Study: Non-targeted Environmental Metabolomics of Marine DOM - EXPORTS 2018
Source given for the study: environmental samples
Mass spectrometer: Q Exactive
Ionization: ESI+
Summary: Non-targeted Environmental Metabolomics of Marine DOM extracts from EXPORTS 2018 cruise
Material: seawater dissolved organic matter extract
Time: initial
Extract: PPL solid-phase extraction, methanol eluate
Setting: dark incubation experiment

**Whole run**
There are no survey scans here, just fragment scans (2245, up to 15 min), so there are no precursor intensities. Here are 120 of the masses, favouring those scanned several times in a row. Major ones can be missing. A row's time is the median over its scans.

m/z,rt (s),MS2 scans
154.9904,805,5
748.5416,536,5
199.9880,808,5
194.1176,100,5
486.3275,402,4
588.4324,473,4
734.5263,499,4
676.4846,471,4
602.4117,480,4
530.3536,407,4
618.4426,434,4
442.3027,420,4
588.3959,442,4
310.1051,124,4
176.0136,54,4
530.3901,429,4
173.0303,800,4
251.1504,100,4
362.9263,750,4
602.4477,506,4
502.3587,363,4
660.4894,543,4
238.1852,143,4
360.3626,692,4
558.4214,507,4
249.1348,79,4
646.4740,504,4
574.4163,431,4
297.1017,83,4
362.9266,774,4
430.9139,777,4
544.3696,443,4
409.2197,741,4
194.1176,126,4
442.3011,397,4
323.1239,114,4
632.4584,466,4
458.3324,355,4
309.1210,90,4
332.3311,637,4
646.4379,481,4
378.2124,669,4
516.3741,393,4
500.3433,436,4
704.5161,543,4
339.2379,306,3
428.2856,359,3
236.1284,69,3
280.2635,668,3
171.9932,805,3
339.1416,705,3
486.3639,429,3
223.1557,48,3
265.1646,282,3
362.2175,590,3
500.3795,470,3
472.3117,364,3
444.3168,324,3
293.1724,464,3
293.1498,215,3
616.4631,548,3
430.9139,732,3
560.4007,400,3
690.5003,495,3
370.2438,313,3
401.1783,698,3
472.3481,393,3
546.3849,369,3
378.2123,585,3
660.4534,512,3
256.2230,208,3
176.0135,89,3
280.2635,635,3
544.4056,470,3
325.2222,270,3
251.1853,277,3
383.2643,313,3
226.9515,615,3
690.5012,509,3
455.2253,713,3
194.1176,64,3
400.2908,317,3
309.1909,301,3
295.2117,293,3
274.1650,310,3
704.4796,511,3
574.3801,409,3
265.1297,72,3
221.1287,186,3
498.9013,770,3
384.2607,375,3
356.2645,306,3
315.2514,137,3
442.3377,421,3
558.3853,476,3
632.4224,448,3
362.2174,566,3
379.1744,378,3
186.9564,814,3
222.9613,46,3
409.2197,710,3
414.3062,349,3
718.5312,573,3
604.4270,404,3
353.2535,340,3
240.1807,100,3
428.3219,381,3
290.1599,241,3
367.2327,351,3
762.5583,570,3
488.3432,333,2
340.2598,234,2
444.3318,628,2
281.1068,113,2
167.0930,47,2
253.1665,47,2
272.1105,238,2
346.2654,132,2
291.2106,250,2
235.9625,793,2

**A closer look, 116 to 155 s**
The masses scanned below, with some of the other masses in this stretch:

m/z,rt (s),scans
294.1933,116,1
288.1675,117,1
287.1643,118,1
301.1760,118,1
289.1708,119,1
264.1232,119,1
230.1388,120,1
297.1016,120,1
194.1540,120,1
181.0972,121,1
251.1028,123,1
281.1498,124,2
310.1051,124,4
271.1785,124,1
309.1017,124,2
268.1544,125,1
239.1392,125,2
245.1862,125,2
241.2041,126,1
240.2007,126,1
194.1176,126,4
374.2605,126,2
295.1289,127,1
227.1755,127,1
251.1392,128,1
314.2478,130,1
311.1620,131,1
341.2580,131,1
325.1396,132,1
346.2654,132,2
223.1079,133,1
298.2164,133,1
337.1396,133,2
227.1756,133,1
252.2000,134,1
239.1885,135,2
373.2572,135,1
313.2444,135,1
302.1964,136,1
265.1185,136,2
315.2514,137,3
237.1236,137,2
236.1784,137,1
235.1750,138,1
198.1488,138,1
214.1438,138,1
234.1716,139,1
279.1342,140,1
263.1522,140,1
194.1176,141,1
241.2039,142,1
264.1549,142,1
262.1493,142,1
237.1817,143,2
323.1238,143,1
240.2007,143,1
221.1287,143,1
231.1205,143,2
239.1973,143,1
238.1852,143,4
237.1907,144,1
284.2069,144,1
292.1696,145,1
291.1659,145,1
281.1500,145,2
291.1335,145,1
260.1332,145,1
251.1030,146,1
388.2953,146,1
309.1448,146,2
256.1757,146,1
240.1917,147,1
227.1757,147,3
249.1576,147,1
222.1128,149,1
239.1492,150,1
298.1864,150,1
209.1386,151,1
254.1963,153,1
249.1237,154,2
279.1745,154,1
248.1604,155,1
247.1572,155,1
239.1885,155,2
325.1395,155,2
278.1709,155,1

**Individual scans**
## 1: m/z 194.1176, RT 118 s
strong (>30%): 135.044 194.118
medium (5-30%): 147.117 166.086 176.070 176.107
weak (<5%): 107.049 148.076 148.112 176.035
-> Composition C11H16NO2+; not identified further. Estimated probability 1.00.
Peaks:
107.049 = C7H7O+ (loss of C4H9NO)
135.044 = C8H7O2+ (loss of C3H9N)
148.076 = C9H10NO+ (loss of C2H6O)
148.112 = C10H14N+ (loss of CH2O2)
166.086 = C9H12NO2+ (loss of C2H4)
176.107 = C11H14NO+ (loss of H2O)
194.118 = precursor

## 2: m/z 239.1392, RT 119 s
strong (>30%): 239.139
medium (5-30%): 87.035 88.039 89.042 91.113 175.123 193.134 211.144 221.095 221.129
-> Ion formula probably C12H19N2O3+. Estimated probability 0.87.
Peaks:
88.039 = C3H6NO2+
175.123 = C11H15N2+ (loss of CH2O2 + H2O)
193.134 = C11H17N2O+ (loss of CH2O2)
211.144 = C11H19N2O2+ (loss of CO)
221.129 = C12H17N2O2+ (loss of H2O)
239.139 = precursor

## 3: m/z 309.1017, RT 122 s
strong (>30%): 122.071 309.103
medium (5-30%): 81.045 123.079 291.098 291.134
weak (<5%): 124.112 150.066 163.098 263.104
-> [M+H]+ of C13H16N4O3S; best candidate, uncertain: cycotiamine, CC(=C1CCOC(=O)S1)N(C=O)Cc1cnc(C)nc1N. Estimated probability 0.51.
Peaks:
81.045 = C4H5N2+
122.071 = C6H8N3+
123.079 = C6H9N3+•
124.112 = C8H14N+
163.098 = C8H11N4+
309.103 = precursor
Chance of each structure for C13H16N4O3S [M+H]+:
0.51 cycotiamine, CC(=C1CCOC(=O)S1)N(C=O)Cc1cnc(C)nc1N
0.49 not listed

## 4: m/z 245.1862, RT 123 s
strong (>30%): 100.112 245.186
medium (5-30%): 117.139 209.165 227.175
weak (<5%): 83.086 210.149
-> C12H25N2O3+; most likely C12H24N2O3 as [M+H]+. No structure assigned. Estimated probability 0.99.
Peaks:
83.086 = C6H11+
100.112 = C6H14N+
117.139 = C6H17N2+
209.165 = C12H21N2O+ (loss of 2 H2O)
210.149 = C12H20NO2+ (loss of H2O + NH3)
227.175 = C12H23N2O2+ (loss of H2O)
245.186 = precursor
Chance of each structure for C12H24N2O3 [M+H]+:
0.22 6-(6-aminohexylamino)-6-oxohexanoic acid, NCCCCCCNC(=O)CCCCC(=O)O (in silico)
0.78 not listed

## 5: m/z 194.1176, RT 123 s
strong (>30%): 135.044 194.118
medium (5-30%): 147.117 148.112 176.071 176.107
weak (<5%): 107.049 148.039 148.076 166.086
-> C11H16NO2+; most likely C11H15NO2 as [M+H]+. No structure assigned. Estimated probability 0.86.
Peaks:
107.049 = C7H7O+ (loss of C4H9NO)
135.044 = C8H7O2+ (loss of C3H9N)
148.076 = C9H10NO+ (loss of C2H6O)
148.112 = C10H14N+ (loss of CH2O2)
166.086 = C9H12NO2+ (loss of C2H4)
176.107 = C11H14NO+ (loss of H2O)
194.118 = precursor
Chance of each structure for C11H15NO2 [M+H]+:
0.07 2-phenyl-2-(propylamino)acetic acid, CCCNC(C(=O)O)c1ccccc1
0.07 2-phenyl-2-(trimethylazaniumyl)acetate, C[N+](C)(C)C(C(=O)[O-])c1ccccc1
0.86 not listed

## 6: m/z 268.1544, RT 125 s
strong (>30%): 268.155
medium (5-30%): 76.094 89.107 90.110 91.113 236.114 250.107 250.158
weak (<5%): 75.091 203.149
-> Ion formula probably C14H22NO4+.

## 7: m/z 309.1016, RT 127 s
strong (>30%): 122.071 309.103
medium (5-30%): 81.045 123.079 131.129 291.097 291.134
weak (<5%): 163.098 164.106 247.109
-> [M+H]+ of C13H16N4O3S; best candidate, uncertain: cycotiamine, CC(=C1CCOC(=O)S1)N(C=O)Cc1cnc(C)nc1N. Estimated probability 0.50.
Peaks:
81.045 = C4H5N2+
122.071 = C6H8N3+
123.079 = C6H9N3+•
163.098 = C8H11N4+
309.103 = precursor
Chance of each structure for C13H16N4O3S [M+H]+:
0.50 cycotiamine, CC(=C1CCOC(=O)S1)N(C=O)Cc1cnc(C)nc1N
0.50 not listed

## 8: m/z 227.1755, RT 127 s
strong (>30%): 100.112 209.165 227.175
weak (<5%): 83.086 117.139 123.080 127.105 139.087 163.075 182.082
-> Composition C12H23N2O2+; not identified further. Estimated probability 1.00.
Peaks:
83.086 = C6H11+
100.112 = C6H14N+
209.165 = C12H21N2O+ (loss of H2O)
227.175 = precursor

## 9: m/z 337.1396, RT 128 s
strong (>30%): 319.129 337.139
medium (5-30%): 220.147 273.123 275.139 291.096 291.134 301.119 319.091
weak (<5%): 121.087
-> C16H21N2O6+; most likely C16H20N2O6 as [M+H]+. No structure assigned. Estimated probability 0.81.
Peaks:
273.123 = C15H17N2O3+ (loss of CH2O2 + H2O)
275.139 = C15H19N2O3+ (loss of CH2O3)
291.134 = C15H19N2O4+ (loss of CH2O2)
301.119 = C16H17N2O4+ (loss of 2 H2O)
319.129 = C16H19N2O5+ (loss of H2O)
337.139 = precursor

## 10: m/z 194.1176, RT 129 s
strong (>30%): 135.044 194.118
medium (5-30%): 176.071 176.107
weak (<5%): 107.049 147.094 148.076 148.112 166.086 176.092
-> C11H16NO2+; most likely C11H15NO2 as [M+H]+. No structure assigned. Estimated probability 0.85.
Peaks:
107.049 = C7H7O+ (loss of C4H9NO)
135.044 = C8H7O2+ (loss of C3H9N)
148.076 = C9H10NO+ (loss of C2H6O)
148.112 = C10H14N+ (loss of CH2O2)
166.086 = C9H12NO2+ (loss of C2H4)
176.107 = C11H14NO+ (loss of H2O)
194.118 = precursor
Chance of each structure for C11H15NO2 [M+H]+:
0.14 2-phenyl-2-(propylamino)acetic acid, CCCNC(C(=O)O)c1ccccc1
0.07 2-phenyl-2-(trimethylazaniumyl)acetate, C[N+](C)(C)C(C(=O)[O-])c1ccccc1
0.79 not listed

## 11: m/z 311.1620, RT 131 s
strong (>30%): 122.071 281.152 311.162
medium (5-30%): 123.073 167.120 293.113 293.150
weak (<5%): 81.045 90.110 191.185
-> Reads as calcium adduct ion (CaC12H28N2O3Na+). Estimated probability 0.55.

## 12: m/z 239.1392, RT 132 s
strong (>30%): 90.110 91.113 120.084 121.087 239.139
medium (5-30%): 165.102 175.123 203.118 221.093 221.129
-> Ion formula probably C12H19N2O3+.

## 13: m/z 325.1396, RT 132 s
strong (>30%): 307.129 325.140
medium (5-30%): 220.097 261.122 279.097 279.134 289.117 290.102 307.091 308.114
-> C15H21N2O6+; most likely C15H20N2O6 as [M+H]+. No structure assigned. Estimated probability 0.74.
Peaks:
220.097 = C12H14NO3+
279.097 = C13H15N2O5+ (loss of C2H6O)
279.134 = C14H19N2O4+ (loss of CH2O2)
290.102 = C15H16NO5+ (loss of H2O + NH3)
307.129 = C15H19N2O5+ (loss of H2O)
325.140 = precursor

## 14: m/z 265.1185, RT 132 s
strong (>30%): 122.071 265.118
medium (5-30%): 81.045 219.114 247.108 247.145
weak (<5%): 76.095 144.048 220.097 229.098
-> Ion formula probably C13H17N2O4+.

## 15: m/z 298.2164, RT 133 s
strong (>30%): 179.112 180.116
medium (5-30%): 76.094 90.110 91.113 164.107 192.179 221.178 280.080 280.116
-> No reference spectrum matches. No confident formula. Small ions: 164.107 C10H14NO+.

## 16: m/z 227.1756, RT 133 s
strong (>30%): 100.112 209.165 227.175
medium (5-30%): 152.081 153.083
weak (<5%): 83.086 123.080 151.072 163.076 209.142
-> Composition C12H23N2O2+; not identified further. Estimated probability 1.00.
Peaks:
83.086 = C6H11+
100.112 = C6H14N+
209.165 = C12H21N2O+ (loss of H2O)
227.175 = precursor

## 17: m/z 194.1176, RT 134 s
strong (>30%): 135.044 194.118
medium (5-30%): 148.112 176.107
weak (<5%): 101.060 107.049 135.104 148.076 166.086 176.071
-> C11H16NO2+; most likely C11H15NO2 as [M+H]+. No structure assigned. Estimated probability 0.84.
Peaks:
101.060 = C5H9O2+ (loss of C6H7N)
107.049 = C7H7O+ (loss of C4H9NO)
135.044 = C8H7O2+ (loss of C3H9N)
148.076 = C9H10NO+ (loss of C2H6O)
148.112 = C10H14N+ (loss of CH2O2)
166.086 = C9H12NO2+ (loss of C2H4)
176.107 = C11H14NO+ (loss of H2O)
194.118 = precursor
Chance of each structure for C11H15NO2 [M+H]+:
0.13 2-phenyl-2-(propylamino)acetic acid, CCCNC(C(=O)O)c1ccccc1
0.07 2-phenyl-2-(trimethylazaniumyl)acetate, C[N+](C)(C)C(C(=O)[O-])c1ccccc1
0.80 not listed

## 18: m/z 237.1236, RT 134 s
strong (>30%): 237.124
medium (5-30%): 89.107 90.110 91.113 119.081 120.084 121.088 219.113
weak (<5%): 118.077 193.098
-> Ion formula probably C12H17N2O3+. This scan alone may not settle the call.

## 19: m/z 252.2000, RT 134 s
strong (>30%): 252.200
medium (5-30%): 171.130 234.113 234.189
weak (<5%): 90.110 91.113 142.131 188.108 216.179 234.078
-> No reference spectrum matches. No confident formula. Losses from the precursor: H2O to 234.189, 2 H2O to 216.179.

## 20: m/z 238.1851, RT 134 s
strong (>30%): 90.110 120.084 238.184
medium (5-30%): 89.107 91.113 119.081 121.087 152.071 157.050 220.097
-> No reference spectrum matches. No confident formula.

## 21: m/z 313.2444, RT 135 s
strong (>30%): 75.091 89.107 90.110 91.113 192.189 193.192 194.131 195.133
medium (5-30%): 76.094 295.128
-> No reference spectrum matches. No confident formula.

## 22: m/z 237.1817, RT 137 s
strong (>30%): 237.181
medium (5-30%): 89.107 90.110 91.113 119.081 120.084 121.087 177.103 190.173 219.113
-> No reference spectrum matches. No confident formula.

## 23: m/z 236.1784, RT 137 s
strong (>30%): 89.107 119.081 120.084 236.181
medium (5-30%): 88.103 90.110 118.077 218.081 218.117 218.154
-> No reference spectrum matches. No confident formula.

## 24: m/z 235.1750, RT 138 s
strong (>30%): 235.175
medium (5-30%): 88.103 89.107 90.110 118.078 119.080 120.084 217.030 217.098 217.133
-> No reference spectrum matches. No confident formula.

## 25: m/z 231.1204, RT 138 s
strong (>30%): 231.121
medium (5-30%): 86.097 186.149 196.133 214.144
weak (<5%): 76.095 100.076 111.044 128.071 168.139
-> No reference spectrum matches. No confident formula. Small ions: 100.076 C5H10NO+, 86.097 C5H12N+. Possible markers: 86.097 (leucine or isoleucine immonium).

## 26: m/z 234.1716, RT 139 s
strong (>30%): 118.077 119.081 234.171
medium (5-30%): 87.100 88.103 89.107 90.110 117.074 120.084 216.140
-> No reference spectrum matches. No confident formula.

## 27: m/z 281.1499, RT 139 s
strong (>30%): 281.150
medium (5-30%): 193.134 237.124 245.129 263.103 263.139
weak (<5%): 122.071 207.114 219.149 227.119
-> Composition C14H21N2O4+; not identified further. Estimated probability 0.97.
Peaks:
193.134 = C11H17N2O+ (loss of C3H4O3)
207.114 = C11H15N2O2+ (loss of C3H6O2)
219.149 = C13H19N2O+ (loss of CH2O3)
227.119 = C14H15N2O+ (loss of 3 H2O)
237.124 = C12H17N2O3+ (loss of C2H4O)
245.129 = C14H17N2O2+ (loss of 2 H2O)
263.139 = C14H19N2O3+ (loss of H2O)
281.150 = precursor

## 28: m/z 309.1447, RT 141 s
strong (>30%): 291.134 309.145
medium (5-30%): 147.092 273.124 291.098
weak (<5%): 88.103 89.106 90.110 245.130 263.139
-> C15H21N2O5+; most likely C15H20N2O5 as [M+H]+. No structure assigned. Estimated probability 0.81.
Peaks:
89.106 = C4H13N2+
147.092 = C9H11N2+
263.139 = C14H19N2O3+ (loss of CH2O2)
273.124 = C15H17N2O3+ (loss of 2 H2O)
291.134 = C15H19N2O4+ (loss of H2O)
309.145 = precursor

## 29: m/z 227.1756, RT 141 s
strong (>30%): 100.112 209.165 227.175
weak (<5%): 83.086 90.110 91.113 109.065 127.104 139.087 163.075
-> Composition C12H23N2O2+; not identified further. Estimated probability 1.00.
Peaks:
83.086 = C6H11+
100.112 = C6H14N+
209.165 = C12H21N2O+ (loss of H2O)
227.175 = precursor

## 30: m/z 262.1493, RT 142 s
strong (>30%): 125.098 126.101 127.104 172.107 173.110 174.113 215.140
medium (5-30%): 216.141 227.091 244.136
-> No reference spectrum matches. No confident formula.

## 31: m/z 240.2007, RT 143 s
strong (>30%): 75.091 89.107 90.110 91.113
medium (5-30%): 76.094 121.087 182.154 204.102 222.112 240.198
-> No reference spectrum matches. No confident formula.

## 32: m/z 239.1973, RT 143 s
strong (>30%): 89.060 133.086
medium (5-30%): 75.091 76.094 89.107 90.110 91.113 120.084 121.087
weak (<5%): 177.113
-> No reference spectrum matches. No confident formula. Small ions: 89.060 C4H9O2+. Possible markers: 89.060 (polyethylene glycol unit).

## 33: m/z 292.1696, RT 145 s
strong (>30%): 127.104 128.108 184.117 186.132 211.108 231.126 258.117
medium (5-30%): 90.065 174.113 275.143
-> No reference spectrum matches. No confident formula. Losses from the precursor: NH3 to 275.143.

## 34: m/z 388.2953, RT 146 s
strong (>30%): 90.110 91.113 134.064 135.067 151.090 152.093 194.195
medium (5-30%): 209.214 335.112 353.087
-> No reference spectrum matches. No confident formula. Small ions: 152.093 C6H10N5+, 135.067 C6H7N4+.

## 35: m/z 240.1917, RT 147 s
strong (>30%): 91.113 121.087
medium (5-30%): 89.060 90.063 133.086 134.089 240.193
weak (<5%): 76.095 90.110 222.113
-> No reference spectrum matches. No confident formula. Small ions: 89.060 C4H9O2+. Possible markers: 89.060 (polyethylene glycol unit).

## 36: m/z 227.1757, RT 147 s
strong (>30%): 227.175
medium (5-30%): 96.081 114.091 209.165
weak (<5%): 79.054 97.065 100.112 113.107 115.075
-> Composition C12H23N2O2+; not identified further. Estimated probability 0.99.
Peaks:
79.054 = C6H7+
96.081 = C6H10N+
100.112 = C6H14N+
113.107 = C6H13N2+
114.091 = C6H12NO+
115.075 = C6H11O2+
209.165 = C12H21N2O+ (loss of H2O)
227.175 = precursor

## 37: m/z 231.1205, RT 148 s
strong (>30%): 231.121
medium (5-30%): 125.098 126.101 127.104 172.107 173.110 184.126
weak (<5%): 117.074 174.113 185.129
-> Composition C9H20NaO5+; not identified further. Another ion of the same compound would help confirm this.

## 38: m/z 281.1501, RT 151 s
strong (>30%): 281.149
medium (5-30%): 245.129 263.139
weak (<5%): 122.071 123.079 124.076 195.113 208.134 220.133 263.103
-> Composition C14H21N2O4+; not identified further. Estimated probability 1.00.
Peaks:
124.076 = C7H10NO+
195.113 = C10H15N2O2+ (loss of C4H6O2)
208.134 = C12H18NO2+ (loss of C2H3NO2)
220.133 = C13H18NO2+ (loss of CH3NO2)
245.129 = C14H17N2O2+ (loss of 2 H2O)
263.139 = C14H19N2O3+ (loss of H2O)
281.149 = precursor

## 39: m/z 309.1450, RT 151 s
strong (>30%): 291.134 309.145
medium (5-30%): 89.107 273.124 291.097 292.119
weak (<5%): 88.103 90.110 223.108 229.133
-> Ion formula probably C15H21N2O5+. Estimated probability 0.81.
Peaks:
89.107 = C4H13N2+
223.108 = C11H15N2O3+ (loss of C4H6O2)
229.133 = C14H17N2O+ (loss of CH4O4)
273.124 = C15H17N2O3+ (loss of 2 H2O)
291.134 = C15H19N2O4+ (loss of H2O)
292.119 = C15H18NO5+ (loss of NH3)
309.145 = precursor

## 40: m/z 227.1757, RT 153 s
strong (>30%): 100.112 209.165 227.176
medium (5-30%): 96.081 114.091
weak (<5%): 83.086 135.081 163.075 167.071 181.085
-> Composition C12H23N2O2+; not identified further. Estimated probability 0.99.
Peaks:
96.081 = C6H10N+
100.112 = C6H14N+
114.091 = C6H12NO+
209.165 = C12H21N2O+ (loss of H2O)
227.176 = precursor

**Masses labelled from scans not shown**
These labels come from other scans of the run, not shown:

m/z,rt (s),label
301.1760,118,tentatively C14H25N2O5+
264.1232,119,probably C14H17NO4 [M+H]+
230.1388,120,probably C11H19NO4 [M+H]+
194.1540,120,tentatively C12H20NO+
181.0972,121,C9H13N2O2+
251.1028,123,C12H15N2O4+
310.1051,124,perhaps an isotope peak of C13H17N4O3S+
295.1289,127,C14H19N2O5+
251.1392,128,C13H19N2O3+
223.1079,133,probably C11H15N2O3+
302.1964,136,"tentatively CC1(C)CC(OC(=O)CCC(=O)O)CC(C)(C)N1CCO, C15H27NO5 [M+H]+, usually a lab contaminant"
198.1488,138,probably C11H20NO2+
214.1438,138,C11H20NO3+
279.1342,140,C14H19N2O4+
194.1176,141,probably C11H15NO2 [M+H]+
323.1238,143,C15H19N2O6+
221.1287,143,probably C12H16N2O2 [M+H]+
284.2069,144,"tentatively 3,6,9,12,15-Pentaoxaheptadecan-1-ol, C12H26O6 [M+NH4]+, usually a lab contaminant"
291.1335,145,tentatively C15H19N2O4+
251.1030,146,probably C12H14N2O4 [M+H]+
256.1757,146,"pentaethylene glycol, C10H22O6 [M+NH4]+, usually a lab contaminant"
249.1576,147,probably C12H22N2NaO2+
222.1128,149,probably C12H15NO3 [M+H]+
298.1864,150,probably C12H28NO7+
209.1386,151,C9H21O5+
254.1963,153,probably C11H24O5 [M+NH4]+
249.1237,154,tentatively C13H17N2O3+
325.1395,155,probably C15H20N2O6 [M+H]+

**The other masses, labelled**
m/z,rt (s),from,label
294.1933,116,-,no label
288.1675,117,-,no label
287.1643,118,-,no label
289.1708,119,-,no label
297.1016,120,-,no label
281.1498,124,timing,probably [M+NH4]+ of the molecule that gives 264.1232 (C14H17NO4)
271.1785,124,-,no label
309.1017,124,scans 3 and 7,"tentatively cycotiamine, C13H16N4O3S [M+H]+"
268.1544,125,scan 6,tentatively C14H22NO4+
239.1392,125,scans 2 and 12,tentatively C12H19N2O3+
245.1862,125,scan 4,probably C12H24N2O3 [M+H]+
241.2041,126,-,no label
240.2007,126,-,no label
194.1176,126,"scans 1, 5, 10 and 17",probably C11H15NO2 [M+H]+
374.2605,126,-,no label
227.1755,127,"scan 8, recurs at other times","C12H23N2O2+ (perhaps background, or a peak's tail)"
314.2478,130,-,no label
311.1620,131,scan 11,probably a calcium adduct ion
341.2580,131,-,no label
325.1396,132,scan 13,probably C15H20N2O6 [M+H]+
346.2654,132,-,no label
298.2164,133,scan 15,no label
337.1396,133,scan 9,probably C16H20N2O6 [M+H]+
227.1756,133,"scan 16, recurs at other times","C12H23N2O2+ (perhaps background, or a peak's tail)"
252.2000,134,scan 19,no label
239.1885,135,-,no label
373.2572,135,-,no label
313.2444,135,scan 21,no label
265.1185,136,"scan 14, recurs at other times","tentatively C13H17N2O4+ (perhaps background, or a peak's tail)"
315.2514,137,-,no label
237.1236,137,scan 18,tentatively C12H17N2O3+
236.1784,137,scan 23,no label
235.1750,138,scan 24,no label
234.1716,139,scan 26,no label
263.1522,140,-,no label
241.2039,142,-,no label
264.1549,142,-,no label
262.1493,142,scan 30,no label
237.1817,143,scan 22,no label
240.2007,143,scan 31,no label
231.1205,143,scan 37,probably C9H20NaO5+
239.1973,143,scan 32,no label
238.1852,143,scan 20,no label
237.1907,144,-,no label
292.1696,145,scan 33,no label
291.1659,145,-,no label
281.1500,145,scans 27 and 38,C14H21N2O4+
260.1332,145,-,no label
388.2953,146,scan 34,no label
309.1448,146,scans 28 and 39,probably C15H20N2O5 [M+H]+
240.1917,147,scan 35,no label
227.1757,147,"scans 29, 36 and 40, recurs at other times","C12H23N2O2+ (perhaps background, or a peak's tail)"
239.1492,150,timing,"probably [M+H]+ of the molecule that gives 256.1757 (pentaethylene glycol), usually a lab contaminant"
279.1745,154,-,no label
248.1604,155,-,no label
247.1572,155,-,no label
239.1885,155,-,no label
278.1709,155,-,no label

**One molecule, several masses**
- At 119 s, 2 masses probably come from one molecule, C14H17NO4: 264.1232 [M+H]+ and 281.1498 [M+NH4]+.
- At 146 s, 2 masses probably come from one molecule, pentaethylene glycol (C10H22O6), usually a lab contaminant: 256.1757 [M+NH4]+ and 239.1492 [M+H]+.